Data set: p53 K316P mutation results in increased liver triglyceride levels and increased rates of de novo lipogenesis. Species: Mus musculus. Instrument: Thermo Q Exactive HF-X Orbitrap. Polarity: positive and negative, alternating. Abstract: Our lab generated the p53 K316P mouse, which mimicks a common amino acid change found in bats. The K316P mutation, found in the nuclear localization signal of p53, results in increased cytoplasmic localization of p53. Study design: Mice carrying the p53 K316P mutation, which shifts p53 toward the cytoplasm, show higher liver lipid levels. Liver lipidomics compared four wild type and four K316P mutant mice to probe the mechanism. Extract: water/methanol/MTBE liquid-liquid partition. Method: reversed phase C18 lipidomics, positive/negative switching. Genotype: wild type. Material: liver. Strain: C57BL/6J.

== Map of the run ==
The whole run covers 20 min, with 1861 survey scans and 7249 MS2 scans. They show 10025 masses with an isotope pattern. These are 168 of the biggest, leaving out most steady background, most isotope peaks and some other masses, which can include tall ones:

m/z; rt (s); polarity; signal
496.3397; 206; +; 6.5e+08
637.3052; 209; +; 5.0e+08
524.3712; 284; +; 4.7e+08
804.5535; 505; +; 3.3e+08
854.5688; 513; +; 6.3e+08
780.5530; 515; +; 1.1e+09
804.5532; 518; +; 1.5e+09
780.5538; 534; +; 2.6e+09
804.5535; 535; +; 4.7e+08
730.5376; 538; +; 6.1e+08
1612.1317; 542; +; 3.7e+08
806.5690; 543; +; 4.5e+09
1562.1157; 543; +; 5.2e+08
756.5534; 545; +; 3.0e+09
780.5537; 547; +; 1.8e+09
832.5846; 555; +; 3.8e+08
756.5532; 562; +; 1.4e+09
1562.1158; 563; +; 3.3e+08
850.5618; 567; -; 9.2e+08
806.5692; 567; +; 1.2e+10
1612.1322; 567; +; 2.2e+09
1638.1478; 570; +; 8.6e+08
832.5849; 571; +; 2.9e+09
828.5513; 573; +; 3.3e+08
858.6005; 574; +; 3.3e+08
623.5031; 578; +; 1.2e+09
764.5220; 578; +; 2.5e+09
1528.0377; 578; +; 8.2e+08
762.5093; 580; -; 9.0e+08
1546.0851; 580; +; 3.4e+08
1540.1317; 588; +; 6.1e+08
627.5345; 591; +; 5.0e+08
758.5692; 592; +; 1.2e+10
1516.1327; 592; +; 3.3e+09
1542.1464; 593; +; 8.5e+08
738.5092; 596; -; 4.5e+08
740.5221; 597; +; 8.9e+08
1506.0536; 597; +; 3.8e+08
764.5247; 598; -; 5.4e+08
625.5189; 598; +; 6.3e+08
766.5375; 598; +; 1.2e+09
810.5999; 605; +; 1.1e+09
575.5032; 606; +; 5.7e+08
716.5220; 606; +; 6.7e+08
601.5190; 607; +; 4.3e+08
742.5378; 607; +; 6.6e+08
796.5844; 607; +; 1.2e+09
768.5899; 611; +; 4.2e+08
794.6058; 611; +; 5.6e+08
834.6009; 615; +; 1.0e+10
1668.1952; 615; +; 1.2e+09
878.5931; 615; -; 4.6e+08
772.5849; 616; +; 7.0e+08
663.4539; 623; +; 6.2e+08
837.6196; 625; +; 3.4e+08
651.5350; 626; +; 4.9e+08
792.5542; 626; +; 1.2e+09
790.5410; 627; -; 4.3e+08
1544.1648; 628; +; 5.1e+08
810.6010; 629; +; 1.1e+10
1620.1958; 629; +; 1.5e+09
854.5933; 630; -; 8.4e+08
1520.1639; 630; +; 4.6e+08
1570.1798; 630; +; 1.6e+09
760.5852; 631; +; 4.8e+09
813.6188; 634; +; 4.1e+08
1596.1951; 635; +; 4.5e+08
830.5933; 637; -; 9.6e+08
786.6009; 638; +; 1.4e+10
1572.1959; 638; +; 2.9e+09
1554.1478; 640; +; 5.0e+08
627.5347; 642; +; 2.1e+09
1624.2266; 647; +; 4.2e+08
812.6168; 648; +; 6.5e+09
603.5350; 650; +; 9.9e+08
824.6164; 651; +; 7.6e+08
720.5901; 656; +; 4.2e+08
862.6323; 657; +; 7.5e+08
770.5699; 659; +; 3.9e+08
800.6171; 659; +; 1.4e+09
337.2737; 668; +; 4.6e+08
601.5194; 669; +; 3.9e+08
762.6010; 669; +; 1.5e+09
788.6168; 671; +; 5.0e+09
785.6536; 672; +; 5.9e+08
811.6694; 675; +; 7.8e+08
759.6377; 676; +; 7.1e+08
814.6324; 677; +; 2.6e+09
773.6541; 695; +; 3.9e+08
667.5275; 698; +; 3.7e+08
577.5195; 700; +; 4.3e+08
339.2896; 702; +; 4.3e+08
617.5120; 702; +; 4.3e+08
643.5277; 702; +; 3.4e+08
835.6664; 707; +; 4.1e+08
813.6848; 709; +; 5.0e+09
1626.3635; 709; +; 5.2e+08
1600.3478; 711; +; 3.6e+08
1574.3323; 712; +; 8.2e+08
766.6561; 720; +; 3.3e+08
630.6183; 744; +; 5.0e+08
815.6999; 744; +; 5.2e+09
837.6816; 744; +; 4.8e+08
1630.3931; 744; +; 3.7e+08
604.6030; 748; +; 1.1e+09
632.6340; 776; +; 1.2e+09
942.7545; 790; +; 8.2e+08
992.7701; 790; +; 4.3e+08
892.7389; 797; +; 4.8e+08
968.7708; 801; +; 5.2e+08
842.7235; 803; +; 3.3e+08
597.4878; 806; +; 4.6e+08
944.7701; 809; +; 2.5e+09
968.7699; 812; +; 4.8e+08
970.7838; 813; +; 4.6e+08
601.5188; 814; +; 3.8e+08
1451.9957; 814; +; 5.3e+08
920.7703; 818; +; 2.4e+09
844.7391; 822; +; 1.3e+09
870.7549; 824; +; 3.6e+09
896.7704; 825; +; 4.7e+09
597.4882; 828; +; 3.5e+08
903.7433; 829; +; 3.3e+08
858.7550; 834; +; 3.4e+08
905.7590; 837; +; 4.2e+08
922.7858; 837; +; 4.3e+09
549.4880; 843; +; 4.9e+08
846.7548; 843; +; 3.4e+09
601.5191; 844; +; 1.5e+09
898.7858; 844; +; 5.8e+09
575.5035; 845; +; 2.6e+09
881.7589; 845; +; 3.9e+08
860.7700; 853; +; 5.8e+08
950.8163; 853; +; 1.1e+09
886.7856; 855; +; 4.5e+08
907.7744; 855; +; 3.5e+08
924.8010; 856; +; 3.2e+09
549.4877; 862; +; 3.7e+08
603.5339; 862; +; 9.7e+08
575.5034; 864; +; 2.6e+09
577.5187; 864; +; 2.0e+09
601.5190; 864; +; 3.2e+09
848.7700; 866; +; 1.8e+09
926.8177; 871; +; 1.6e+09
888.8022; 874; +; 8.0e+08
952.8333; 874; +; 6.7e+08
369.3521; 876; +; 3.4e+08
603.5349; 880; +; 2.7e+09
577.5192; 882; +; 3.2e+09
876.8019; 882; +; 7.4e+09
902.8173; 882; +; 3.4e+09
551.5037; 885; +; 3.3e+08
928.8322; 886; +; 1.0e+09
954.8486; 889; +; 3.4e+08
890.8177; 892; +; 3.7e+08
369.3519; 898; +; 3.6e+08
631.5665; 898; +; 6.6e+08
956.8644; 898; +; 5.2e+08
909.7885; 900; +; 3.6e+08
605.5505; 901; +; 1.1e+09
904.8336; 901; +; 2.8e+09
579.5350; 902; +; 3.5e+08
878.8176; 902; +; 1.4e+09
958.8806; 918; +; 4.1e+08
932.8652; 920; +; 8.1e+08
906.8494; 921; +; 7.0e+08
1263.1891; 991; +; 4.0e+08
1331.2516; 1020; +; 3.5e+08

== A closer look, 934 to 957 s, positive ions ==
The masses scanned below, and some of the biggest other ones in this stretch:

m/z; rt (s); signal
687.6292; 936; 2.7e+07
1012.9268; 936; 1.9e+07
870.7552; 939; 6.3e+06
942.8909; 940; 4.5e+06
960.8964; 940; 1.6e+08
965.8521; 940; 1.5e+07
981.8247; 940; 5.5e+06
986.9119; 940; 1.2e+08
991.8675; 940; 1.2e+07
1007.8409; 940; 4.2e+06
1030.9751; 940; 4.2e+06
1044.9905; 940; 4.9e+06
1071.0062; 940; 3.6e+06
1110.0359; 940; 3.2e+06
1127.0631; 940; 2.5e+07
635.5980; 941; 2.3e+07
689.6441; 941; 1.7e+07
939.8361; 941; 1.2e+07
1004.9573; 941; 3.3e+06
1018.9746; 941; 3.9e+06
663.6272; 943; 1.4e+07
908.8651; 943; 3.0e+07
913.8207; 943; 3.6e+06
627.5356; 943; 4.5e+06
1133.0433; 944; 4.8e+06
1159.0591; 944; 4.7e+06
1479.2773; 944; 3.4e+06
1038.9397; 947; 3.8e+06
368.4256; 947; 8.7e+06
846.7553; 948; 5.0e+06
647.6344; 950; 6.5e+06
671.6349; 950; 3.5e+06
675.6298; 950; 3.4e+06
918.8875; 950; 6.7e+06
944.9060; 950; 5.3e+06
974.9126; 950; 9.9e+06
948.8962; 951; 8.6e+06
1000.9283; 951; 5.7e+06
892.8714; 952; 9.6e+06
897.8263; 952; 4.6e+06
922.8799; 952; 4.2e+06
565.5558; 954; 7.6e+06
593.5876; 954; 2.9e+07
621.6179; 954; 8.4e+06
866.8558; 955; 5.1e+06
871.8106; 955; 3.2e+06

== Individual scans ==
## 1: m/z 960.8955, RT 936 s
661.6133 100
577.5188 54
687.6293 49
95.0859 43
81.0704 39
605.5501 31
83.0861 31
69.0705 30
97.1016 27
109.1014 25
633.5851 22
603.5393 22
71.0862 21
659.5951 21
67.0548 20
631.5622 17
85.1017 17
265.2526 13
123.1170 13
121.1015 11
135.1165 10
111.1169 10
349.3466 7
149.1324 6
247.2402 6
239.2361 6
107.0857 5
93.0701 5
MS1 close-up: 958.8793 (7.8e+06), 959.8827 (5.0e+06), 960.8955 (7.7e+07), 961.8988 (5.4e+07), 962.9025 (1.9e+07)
triacylglycerol; TG 58:2; C61H114O6; [M+NH4]+. Only the total of carbons and double bonds is known.
Peak assignments:
- 67.0548: C5H7+
- 69.0705: C5H9+
- 71.0862: C5H11+
- 81.0704: C6H9+
- 83.0861: C6H11+
- 85.1017: C6H13+
- 93.0701: C7H9+
- 95.0859: C7H11+
- 97.1016: C7H13+
- 107.0857: C8H11+
- 109.1014: C8H13+
- 111.1169: C8H15+
- 121.1015: C9H13+
- 123.1170: C9H15+
- 135.1165: C10H15+
- 149.1324: C11H17+
- 265.2526: C18H33O+
- 349.3466: C24H45O+
- 577.5188: C37H69O4+
- 603.5393: C39H71O4+
- 605.5501: C39H73O4+
- 633.5851: C41H77O4+
- 661.6133: C43H81O4+
- 687.6293: C45H83O4+

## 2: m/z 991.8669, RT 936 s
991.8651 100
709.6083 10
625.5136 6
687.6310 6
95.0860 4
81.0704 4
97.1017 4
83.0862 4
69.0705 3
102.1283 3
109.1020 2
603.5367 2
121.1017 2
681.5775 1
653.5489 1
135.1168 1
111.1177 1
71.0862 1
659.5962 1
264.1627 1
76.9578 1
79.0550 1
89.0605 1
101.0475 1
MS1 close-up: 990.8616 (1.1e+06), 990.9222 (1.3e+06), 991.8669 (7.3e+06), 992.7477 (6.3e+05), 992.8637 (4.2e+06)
Ion formula C63H116NaO6+; adduct and structure open.
Peak assignments:
- 69.0705: C5H9+
- 71.0862: C5H11+
- 79.0550: C6H7+
- 81.0704: C6H9+
- 83.0862: C6H11+
- 95.0860: C7H11+
- 97.1017: C7H13+
- 109.1020: C8H13+
- 111.1177: C8H15+
- 121.1017: C9H13+
- 135.1168: C10H15+
- 653.5489: C41H74NaO4+
- 659.5962: C41H80NaO4+
- 991.8651: C63H116NaO6+ precursor

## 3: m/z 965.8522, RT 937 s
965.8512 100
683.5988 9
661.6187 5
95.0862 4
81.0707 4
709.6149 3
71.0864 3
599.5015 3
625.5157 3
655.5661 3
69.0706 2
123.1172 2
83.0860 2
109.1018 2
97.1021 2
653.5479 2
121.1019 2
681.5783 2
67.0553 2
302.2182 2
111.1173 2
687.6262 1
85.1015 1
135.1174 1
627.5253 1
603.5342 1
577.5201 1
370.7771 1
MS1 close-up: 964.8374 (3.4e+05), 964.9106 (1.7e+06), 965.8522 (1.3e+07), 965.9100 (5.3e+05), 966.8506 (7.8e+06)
Elutes with scan 1, and together they fit one molecule, C61H114O6, as [M+NH4]+ there and [M+Na]+ here. The ion is then C61H114NaO6+.
Peak assignments:
- 67.0553: C5H7+
- 69.0706: C5H9+
- 71.0864: C5H11+
- 81.0707: C6H9+
- 83.0860: C6H11+
- 85.1015: C6H13+
- 95.0862: C7H11+
- 97.1021: C7H13+
- 109.1018: C8H13+
- 111.1173: C8H15+
- 121.1019: C9H13+
- 123.1172: C9H15+
- 135.1174: C10H15+
- 599.5015: C37H68NaO4+
- 653.5479: C41H74NaO4+
- 687.6262: C43H84NaO4+
- 709.6149: C45H82NaO4+
- 965.8512: C61H114NaO6+ precursor

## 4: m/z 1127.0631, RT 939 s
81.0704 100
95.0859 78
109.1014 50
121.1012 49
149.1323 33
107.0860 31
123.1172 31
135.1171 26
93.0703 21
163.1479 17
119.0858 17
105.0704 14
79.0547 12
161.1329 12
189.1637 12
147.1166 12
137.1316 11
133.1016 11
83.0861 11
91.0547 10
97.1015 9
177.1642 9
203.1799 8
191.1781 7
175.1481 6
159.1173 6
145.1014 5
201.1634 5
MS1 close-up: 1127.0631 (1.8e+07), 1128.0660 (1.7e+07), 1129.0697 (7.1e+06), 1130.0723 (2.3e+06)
Best ion formula, uncertain: C80H136NO+.
Structure candidates for C80H132O [M+NH4]+, most likely first:
- Dolichol-16, CC(C)=CCCC(C)=CCCC(C)=CCCC(C)=CCCC(C)=CCCC(C)=CCCC(C)=CCCC(C)=CCCC(C)=CCCC(C)=CCCC(C)=CCCC(C)=CCCC(C)=CCCC(C)=CCCC(C)=CCCC(C)CCO (29%)
- not listed (71%)
Peak assignments:
- 79.0547: C6H7+
- 81.0704: C6H9+
- 83.0861: C6H11+
- 91.0547: C7H7+
- 93.0703: C7H9+
- 95.0859: C7H11+
- 97.1015: C7H13+
- 105.0704: C8H9+
- 107.0860: C8H11+
- 109.1014: C8H13+
- 119.0858: C9H11+
- 121.1012: C9H13+
- 123.1172: C9H15+
- 133.1016: C10H13+
- 135.1171: C10H15+
- 145.1014: C11H13+
- 147.1166: C11H15+
- 149.1323: C11H17+
- 159.1173: C12H15+
- 161.1329: C12H17+
- 163.1479: C12H19+
- 175.1481: C13H19+
- 177.1642: C13H21+
- 189.1637: C14H21+
- 203.1799: C15H23+

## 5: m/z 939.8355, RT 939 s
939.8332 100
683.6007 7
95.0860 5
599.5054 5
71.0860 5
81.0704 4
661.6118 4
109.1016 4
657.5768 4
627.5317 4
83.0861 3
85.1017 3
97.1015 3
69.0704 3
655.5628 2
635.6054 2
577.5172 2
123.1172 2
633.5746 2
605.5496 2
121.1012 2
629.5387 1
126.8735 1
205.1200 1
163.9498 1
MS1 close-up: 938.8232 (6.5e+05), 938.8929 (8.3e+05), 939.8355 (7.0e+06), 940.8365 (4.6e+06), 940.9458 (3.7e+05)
Ion formula C59H112NaO6+; adduct and structure open. Likely class: Glycerolipids.
Peak assignments:
- 69.0704: C5H9+
- 71.0860: C5H11+
- 81.0704: C6H9+
- 83.0861: C6H11+
- 85.1017: C6H13+
- 95.0860: C7H11+
- 97.1015: C7H13+
- 109.1016: C8H13+
- 121.1012: C9H13+
- 123.1172: C9H15+
- 205.1200: C11H18NaO2+
- 577.5172: C35H70NaO4+
- 599.5054: C37H68NaO4+
- 605.5496: C37H74NaO4+
- 627.5317: C39H72NaO4+
- 661.6118: C41H82NaO4+
- 939.8332: C59H112NaO6+ precursor

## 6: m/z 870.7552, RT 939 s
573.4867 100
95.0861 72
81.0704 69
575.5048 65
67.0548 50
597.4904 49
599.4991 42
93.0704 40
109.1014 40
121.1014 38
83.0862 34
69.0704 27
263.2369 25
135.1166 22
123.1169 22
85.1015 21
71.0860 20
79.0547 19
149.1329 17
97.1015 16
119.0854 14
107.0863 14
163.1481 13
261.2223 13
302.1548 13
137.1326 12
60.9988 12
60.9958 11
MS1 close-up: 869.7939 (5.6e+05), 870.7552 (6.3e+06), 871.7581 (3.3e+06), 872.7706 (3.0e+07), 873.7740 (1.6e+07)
Ion formula C55H100NO6+; adduct and structure open.
Peak assignments:
- 67.0548: C5H7+
- 69.0704: C5H9+
- 71.0860: C5H11+
- 79.0547: C6H7+
- 81.0704: C6H9+
- 83.0862: C6H11+
- 85.1015: C6H13+
- 93.0704: C7H9+
- 95.0861: C7H11+
- 97.1015: C7H13+
- 107.0863: C8H11+
- 109.1014: C8H13+
- 119.0854: C9H11+
- 121.1014: C9H13+
- 123.1169: C9H15+
- 135.1166: C10H15+
- 137.1326: C10H17+
- 149.1329: C11H17+
- 163.1481: C12H19+
- 261.2223: C18H29O+
- 263.2369: C18H31O+
- 302.1548: C21H20NO+
- 575.5048: C37H67O4+
- 597.4904: C39H65O4+

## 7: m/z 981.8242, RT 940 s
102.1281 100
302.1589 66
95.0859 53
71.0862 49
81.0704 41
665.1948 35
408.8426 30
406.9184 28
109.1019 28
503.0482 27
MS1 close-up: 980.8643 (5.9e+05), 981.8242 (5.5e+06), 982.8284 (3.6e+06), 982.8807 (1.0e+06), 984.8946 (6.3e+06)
Elutes with scan 1, and the two masses fit one molecule, C61H114O6, as [M+NH4]+ there and [M+K]+ here. That would make the ion C61H114KO6+.

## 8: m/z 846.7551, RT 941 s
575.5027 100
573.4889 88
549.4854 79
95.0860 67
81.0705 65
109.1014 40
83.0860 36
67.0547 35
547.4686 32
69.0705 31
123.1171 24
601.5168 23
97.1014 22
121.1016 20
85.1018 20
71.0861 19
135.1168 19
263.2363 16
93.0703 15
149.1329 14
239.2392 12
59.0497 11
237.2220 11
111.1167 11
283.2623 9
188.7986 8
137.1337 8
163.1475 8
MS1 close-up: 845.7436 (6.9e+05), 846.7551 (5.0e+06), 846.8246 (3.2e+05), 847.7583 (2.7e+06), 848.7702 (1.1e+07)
Ion formula C53H100NO6+; adduct and structure open.
Peak assignments:
- 59.0497: C3H7O+
- 67.0547: C5H7+
- 69.0705: C5H9+
- 71.0861: C5H11+
- 81.0705: C6H9+
- 83.0860: C6H11+
- 85.1018: C6H13+
- 93.0703: C7H9+
- 95.0860: C7H11+
- 97.1014: C7H13+
- 109.1014: C8H13+
- 111.1167: C8H15+
- 121.1016: C9H13+
- 123.1171: C9H15+
- 135.1168: C10H15+
- 137.1337: C10H17+
- 149.1329: C11H17+
- 237.2220: C16H29O+
- 573.4889: C37H65O4+

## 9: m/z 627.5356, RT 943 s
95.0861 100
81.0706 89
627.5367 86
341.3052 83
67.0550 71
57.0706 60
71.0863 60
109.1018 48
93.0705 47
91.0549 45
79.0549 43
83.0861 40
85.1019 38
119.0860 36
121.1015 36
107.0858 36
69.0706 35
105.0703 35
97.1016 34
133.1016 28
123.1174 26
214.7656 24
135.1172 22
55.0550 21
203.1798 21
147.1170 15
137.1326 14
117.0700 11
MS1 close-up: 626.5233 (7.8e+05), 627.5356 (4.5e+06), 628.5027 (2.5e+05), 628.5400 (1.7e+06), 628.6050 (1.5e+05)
Best ion formula, uncertain: C41H71O4+.
Peak assignments:
- 55.0550: C4H7+
- 57.0706: C4H9+
- 67.0550: C5H7+
- 69.0706: C5H9+
- 71.0863: C5H11+
- 79.0549: C6H7+
- 81.0706: C6H9+
- 83.0861: C6H11+
- 85.1019: C6H13+
- 91.0549: C7H7+
- 93.0705: C7H9+
- 95.0861: C7H11+
- 97.1016: C7H13+
- 105.0703: C8H9+
- 107.0858: C8H11+
- 109.1018: C8H13+
- 117.0700: C9H9+
- 119.0860: C9H11+
- 121.1015: C9H13+
- 123.1174: C9H15+
- 133.1016: C10H13+
- 135.1172: C10H15+
- 137.1326: C10H17+
- 147.1170: C11H15+
- 203.1798: C15H23+
- 341.3052: C21H41O3+
- 627.5367: C41H71O4+ precursor

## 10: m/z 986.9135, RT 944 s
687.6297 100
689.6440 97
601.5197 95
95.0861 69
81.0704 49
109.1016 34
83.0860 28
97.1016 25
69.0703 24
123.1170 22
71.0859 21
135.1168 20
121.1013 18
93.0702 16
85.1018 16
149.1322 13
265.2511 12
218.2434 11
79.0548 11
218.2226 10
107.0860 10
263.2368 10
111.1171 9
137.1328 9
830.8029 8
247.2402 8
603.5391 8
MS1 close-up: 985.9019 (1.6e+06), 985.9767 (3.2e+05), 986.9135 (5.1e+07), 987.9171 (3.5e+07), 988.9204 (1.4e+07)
Comes out with scan 2, and the two masses fit one molecule, C63H116O6, as [M+Na]+ there and [M+NH4]+ here. Level 3: TG 60:3 | C63H116O6 | [M+NH4]+.
Peak assignments:
- 69.0703: C5H9+
- 71.0859: C5H11+
- 79.0548: C6H7+
- 81.0704: C6H9+
- 83.0860: C6H11+
- 85.1018: C6H13+
- 93.0702: C7H9+
- 95.0861: C7H11+
- 97.1016: C7H13+
- 107.0860: C8H11+
- 109.1016: C8H13+
- 111.1171: C8H15+
- 121.1013: C9H13+
- 123.1170: C9H15+
- 135.1168: C10H15+
- 137.1328: C10H17+
- 149.1322: C11H17+
- 263.2368: C18H31O+
- 601.5197: C39H69O4+
- 603.5391: C39H71O4+
- 687.6297: C45H83O4+
- 689.6440: C45H85O4+

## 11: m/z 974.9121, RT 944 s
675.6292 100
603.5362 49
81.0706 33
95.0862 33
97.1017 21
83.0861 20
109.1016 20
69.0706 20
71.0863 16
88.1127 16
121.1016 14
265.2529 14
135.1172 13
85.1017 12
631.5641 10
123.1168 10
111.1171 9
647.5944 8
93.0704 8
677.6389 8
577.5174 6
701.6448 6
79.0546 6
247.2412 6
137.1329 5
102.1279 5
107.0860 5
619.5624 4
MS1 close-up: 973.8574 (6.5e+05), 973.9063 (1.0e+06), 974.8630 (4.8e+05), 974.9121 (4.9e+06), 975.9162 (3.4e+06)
Ion formula C62H120NO6+; adduct and structure open.
Peak assignments:
- 69.0706: C5H9+
- 71.0863: C5H11+
- 79.0546: C6H7+
- 81.0706: C6H9+
- 83.0861: C6H11+
- 85.1017: C6H13+
- 93.0704: C7H9+
- 95.0862: C7H11+
- 97.1017: C7H13+
- 107.0860: C8H11+
- 109.1016: C8H13+
- 111.1171: C8H15+
- 121.1016: C9H13+
- 123.1168: C9H15+
- 135.1172: C10H15+
- 137.1329: C10H17+
- 265.2529: C18H33O+
- 603.5362: C39H71O4+
- 675.6292: C44H83O4+
- 701.6448: C46H85O4+

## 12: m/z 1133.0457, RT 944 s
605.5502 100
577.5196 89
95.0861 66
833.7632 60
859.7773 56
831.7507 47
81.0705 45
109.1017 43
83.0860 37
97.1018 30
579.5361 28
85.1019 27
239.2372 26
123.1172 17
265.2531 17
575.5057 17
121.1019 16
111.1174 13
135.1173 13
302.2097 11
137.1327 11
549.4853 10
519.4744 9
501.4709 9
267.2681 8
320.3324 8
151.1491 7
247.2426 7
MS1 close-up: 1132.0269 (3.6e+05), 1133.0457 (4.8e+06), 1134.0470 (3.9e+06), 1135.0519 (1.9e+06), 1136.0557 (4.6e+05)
Best ion formula, uncertain: C71H138NO8+.
Structure candidates for C71H134O8 [M+NH4]+, most likely first:
- CCCCCCCCC=CCCCCCCCC(=O)OCC(COC(=O)CCCCCCCCCCCCCCC)OC(=O)CCCCCCCCCCC(CCCCCC)OC(=O)CCCCCCCCCCCCCCC (15%)
- CCCCCCCCC=CCCCCCCCC(=O)OCC(COC(=O)CCCCCCCCCCCCCCCCC)OC(=O)CCCCCCCCC(CCCCCC)OC(=O)CCCCCCCCCCCCCCC (7%)
- CCCCCCCCC=CCCCCCCCC(=O)OCC(COC(=O)CCCCCCCCCCCCCCC)OC(=O)CCCCCCCC(CCCCCCCCC)OC(=O)CCCCCCCCCCCCCCC (4%)
- not listed (74%)
Peak assignments:
- 81.0705: C6H9+
- 83.0860: C6H11+
- 85.1019: C6H13+
- 95.0861: C7H11+
- 97.1018: C7H13+
- 109.1017: C8H13+
- 111.1174: C8H15+
- 121.1019: C9H13+
- 123.1172: C9H15+
- 135.1173: C10H15+
- 137.1327: C10H17+
- 151.1491: C11H19+
- 239.2372: C16H31O+
- 247.2426: C18H31+
- 265.2531: C18H33O+
- 267.2681: C18H35O+
- 320.3324: C22H42N+
- 833.7632: C53H101O6+
- 859.7773: C55H103O6+

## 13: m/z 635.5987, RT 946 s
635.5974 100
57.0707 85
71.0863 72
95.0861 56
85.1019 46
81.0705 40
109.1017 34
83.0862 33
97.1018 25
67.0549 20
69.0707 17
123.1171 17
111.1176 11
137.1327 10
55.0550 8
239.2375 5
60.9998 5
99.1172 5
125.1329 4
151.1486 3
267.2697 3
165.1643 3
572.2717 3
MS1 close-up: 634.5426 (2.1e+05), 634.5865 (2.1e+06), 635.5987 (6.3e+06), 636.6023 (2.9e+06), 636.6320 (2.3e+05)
Best ion formula, uncertain: C41H79O4+.
Peak assignments:
- 55.0550: C4H7+
- 57.0707: C4H9+
- 67.0549: C5H7+
- 69.0707: C5H9+
- 71.0863: C5H11+
- 81.0705: C6H9+
- 83.0862: C6H11+
- 85.1019: C6H13+
- 95.0861: C7H11+
- 97.1018: C7H13+
- 99.1172: C7H15+
- 109.1017: C8H13+
- 111.1176: C8H15+
- 123.1171: C9H15+
- 125.1329: C9H17+
- 137.1327: C10H17+
- 239.2375: C16H31O+
- 635.5974: C41H79O4+ precursor

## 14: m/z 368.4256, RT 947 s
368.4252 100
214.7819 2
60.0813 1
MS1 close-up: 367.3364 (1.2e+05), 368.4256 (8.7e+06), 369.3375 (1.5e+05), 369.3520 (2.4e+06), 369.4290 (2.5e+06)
Best ion formula, uncertain: C25H54N+. A better scan would help confirm this.

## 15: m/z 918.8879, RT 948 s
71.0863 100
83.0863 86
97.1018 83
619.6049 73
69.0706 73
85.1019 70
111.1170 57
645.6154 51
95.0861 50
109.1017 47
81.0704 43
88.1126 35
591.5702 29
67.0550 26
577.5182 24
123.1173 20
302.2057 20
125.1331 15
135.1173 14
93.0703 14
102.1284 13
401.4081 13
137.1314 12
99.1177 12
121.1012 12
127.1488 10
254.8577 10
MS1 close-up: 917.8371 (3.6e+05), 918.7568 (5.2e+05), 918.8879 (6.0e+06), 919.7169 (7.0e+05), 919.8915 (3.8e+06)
Best ion formula, uncertain: C59H116NO5+.
Peak assignments:
- 67.0550: C5H7+
- 69.0706: C5H9+
- 71.0863: C5H11+
- 81.0704: C6H9+
- 83.0863: C6H11+
- 85.1019: C6H13+
- 93.0703: C7H9+
- 95.0861: C7H11+
- 97.1018: C7H13+
- 99.1177: C7H15+
- 109.1017: C8H13+
- 111.1170: C8H15+
- 121.1012: C9H13+
- 123.1173: C9H15+
- 125.1331: C9H17+
- 127.1488: C9H19+
- 135.1173: C10H15+
- 619.6049: C41H79O3+

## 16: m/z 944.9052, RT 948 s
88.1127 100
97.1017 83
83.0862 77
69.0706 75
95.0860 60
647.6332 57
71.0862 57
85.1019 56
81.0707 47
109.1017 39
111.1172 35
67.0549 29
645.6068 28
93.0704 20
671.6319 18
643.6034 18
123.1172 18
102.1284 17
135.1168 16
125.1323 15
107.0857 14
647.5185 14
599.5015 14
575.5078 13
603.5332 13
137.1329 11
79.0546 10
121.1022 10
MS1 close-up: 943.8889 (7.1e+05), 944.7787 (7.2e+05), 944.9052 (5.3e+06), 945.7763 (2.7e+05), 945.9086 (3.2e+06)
Best ion formula, uncertain: C61H118NO5+.
Peak assignments:
- 67.0549: C5H7+
- 69.0706: C5H9+
- 71.0862: C5H11+
- 79.0546: C6H7+
- 81.0707: C6H9+
- 83.0862: C6H11+
- 85.1019: C6H13+
- 93.0704: C7H9+
- 95.0860: C7H11+
- 97.1017: C7H13+
- 107.0857: C8H11+
- 109.1017: C8H13+
- 111.1172: C8H15+
- 121.1022: C9H13+
- 123.1172: C9H15+
- 125.1323: C9H17+
- 135.1168: C10H15+
- 137.1329: C10H17+
- 575.5078: C37H67O4+
- 643.6034: C43H79O3+
- 645.6068: C42H79NO3+•
- 647.6332: C43H83O3+

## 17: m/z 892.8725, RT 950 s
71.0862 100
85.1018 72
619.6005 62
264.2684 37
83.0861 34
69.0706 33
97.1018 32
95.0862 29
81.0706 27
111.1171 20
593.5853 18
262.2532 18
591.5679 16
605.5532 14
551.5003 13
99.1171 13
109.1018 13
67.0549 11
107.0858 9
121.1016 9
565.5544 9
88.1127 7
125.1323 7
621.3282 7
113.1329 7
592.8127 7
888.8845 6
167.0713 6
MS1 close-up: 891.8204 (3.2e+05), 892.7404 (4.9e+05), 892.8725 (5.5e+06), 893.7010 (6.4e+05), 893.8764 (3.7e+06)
Fragments with one fitting formula: 167.0713 C9H11O3+, 125.1323 C9H17+, 121.1016 C9H13+, 113.1329 C8H17+, 111.1171 C8H15+, 109.1018 C8H13+, 107.0858 C8H11+, 99.1171 C7H15+, 97.1018 C7H13+, 95.0862 C7H11+, 88.1127 C5H14N+, 85.1018 C6H13+, 83.0861 C6H11+, 81.0706 C6H9+, 71.0862 C5H11+, 69.0706 C5H9+, 67.0549 C5H7+. Formula: undetermined. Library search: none.

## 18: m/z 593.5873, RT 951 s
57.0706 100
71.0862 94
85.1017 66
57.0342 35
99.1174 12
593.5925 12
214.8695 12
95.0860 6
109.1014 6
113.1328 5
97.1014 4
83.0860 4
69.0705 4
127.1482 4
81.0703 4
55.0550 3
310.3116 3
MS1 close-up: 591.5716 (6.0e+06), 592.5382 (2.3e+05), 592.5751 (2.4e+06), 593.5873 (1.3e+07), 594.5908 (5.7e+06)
Candidate ion formulas, none certain: C39H77O3+, score 0.89. If right, neutral C39H76O3, [M+H]+. Under C39H77O3+: fragments: 113.1328 C8H17+, 109.1014 C8H13+, 99.1174 C7H15+, 97.1014 C7H13+, 95.0860 C7H11+, 85.1017 C6H13+, 83.0860 C6H11+, 71.0862 C5H11+, 69.0705 C5H9+, 57.0706 C4H9+, 57.0342 C3H5O+. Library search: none.

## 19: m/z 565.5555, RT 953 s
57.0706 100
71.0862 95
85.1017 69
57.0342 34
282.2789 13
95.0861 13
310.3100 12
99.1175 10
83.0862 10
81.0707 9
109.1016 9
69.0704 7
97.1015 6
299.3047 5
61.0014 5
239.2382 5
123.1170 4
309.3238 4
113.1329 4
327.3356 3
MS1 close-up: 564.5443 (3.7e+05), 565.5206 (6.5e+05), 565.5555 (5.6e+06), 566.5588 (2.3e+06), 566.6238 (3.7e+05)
Candidate ion formulas, none certain: C37H73O3+, score 0.89. If right, neutral C37H72O3, [M+H]+. Under C37H73O3+: assigned product ions: 239.2382 C16H31O+, 123.1170 C9H15+, 113.1329 C8H17+, 109.1016 C8H13+, 99.1175 C7H15+, 97.1015 C7H13+, 95.0861 C7H11+, 85.1017 C6H13+, 83.0862 C6H11+, 81.0707 C6H9+, 71.0862 C5H11+, 69.0704 C5H9+, 57.0706 C4H9+, 57.0342 C3H5O+. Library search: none.

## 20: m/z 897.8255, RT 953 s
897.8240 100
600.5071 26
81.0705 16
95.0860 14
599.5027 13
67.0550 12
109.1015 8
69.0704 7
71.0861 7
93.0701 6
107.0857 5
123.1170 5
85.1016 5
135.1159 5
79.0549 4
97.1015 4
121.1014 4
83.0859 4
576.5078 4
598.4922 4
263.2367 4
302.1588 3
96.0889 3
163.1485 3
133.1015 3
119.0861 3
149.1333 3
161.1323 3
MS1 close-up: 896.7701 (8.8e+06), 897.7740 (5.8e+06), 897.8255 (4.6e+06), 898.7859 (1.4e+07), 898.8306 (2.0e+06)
Fragments with one fitting formula: 163.1485 C12H19+, 161.1323 C12H17+, 149.1333 C11H17+, 133.1015 C10H13+, 123.1170 C9H15+, 121.1014 C9H13+, 119.0861 C9H11+, 109.1015 C8H13+, 107.0857 C8H11+, 97.1015 C7H13+, 95.0860 C7H11+, 93.0701 C7H9+, 85.1016 C6H13+, 83.0859 C6H11+, 81.0705 C6H9+, 79.0549 C6H7+, 71.0861 C5H11+, 69.0704 C5H9+, 67.0550 C5H7+. Formula: undetermined. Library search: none. The spectrum may be mixed.

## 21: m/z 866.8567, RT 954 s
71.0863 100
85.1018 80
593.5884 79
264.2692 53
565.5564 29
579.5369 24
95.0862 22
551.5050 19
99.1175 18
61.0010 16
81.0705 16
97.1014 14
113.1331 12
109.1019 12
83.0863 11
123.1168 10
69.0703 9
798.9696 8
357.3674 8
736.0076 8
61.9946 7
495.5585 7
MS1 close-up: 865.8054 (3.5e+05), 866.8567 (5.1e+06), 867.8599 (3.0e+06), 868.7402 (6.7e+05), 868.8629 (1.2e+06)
Best ion formula, uncertain: C55H112NO5+.
Peak assignments:
- 69.0703: C5H9+
- 71.0863: C5H11+
- 81.0705: C6H9+
- 83.0863: C6H11+
- 85.1018: C6H13+
- 95.0862: C7H11+
- 97.1014: C7H13+
- 99.1175: C7H15+
- 109.1019: C8H13+
- 113.1331: C8H17+
- 123.1168: C9H15+
- 264.2692: C18H34N+
- 565.5564: C37H73O3+
- 593.5884: C39H77O3+

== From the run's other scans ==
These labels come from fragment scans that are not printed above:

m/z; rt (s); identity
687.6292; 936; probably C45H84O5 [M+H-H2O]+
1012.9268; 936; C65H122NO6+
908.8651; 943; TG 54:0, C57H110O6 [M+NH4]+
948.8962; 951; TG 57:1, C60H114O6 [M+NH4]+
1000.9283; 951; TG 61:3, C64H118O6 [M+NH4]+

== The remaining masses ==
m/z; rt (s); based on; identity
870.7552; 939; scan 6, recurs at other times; C55H100NO6+ (perhaps background, or a peak's tail)
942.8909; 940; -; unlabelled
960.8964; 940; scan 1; TG 58:2, C61H114O6 [M+NH4]+
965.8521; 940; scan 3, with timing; probably [M+Na]+ of the molecule that gives 960.8964 (TG 58:2)
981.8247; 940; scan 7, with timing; probably [M+K]+ of the molecule that gives 960.8964 (TG 58:2)
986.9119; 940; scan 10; TG 60:3, C63H116O6 [M+NH4]+
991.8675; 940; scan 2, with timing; probably [M+Na]+ of the molecule that gives 986.9119 (TG 60:3)
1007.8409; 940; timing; probably [M+K]+ of the molecule that gives 986.9119 (TG 60:3)
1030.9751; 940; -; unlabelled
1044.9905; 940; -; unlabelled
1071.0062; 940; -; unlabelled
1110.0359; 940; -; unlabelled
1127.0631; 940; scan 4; tentatively C80H136NO+
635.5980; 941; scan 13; tentatively C41H79O4+
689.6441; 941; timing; probably an in-source fragment of the molecule that gives 986.9119 (TG 60:3)
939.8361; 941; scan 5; C59H112NaO6+
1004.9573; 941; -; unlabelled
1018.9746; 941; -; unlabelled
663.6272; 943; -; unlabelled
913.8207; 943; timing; probably [M+Na]+ of the molecule that gives 908.8651 (TG 54:0)
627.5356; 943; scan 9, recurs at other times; tentatively C41H71O4+ (perhaps background, or a peak's tail)
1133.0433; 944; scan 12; tentatively C71H138NO8+
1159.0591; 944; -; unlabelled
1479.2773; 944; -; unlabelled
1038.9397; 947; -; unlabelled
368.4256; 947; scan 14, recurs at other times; tentatively C25H54N+ (perhaps background, or a peak's tail)
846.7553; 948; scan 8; C53H100NO6+
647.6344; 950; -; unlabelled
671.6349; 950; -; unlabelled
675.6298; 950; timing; probably an in-source fragment of the molecule that gives 974.9126 (C62H120NO6+)
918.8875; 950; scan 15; tentatively C59H116NO5+
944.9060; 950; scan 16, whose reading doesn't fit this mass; unlabelled
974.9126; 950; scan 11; C62H120NO6+
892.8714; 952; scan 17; unlabelled
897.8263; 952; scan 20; unlabelled
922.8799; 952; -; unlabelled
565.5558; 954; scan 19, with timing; probably an in-source fragment of the molecule that gives 866.8558 (tentatively C55H112NO5+)
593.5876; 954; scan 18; unlabelled
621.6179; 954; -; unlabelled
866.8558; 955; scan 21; tentatively C55H112NO5+
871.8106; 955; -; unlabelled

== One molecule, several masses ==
- At 940 s, 3 masses probably come from one molecule, TG 58:2 (C61H114O6): 960.8964 [M+NH4]+, 965.8521 [M+Na]+ and 981.8247 [M+K]+.
- At 940 s, 4 masses probably come from one molecule, TG 60:3 (C63H116O6): 986.9119 [M+NH4]+, 991.8675 [M+Na]+, 1007.8409 [M+K]+ and 689.6441 fragment.
- At 943 s, 2 masses probably come from one molecule, TG 54:0 (C57H110O6): 908.8651 [M+NH4]+ and 913.8207 [M+Na]+.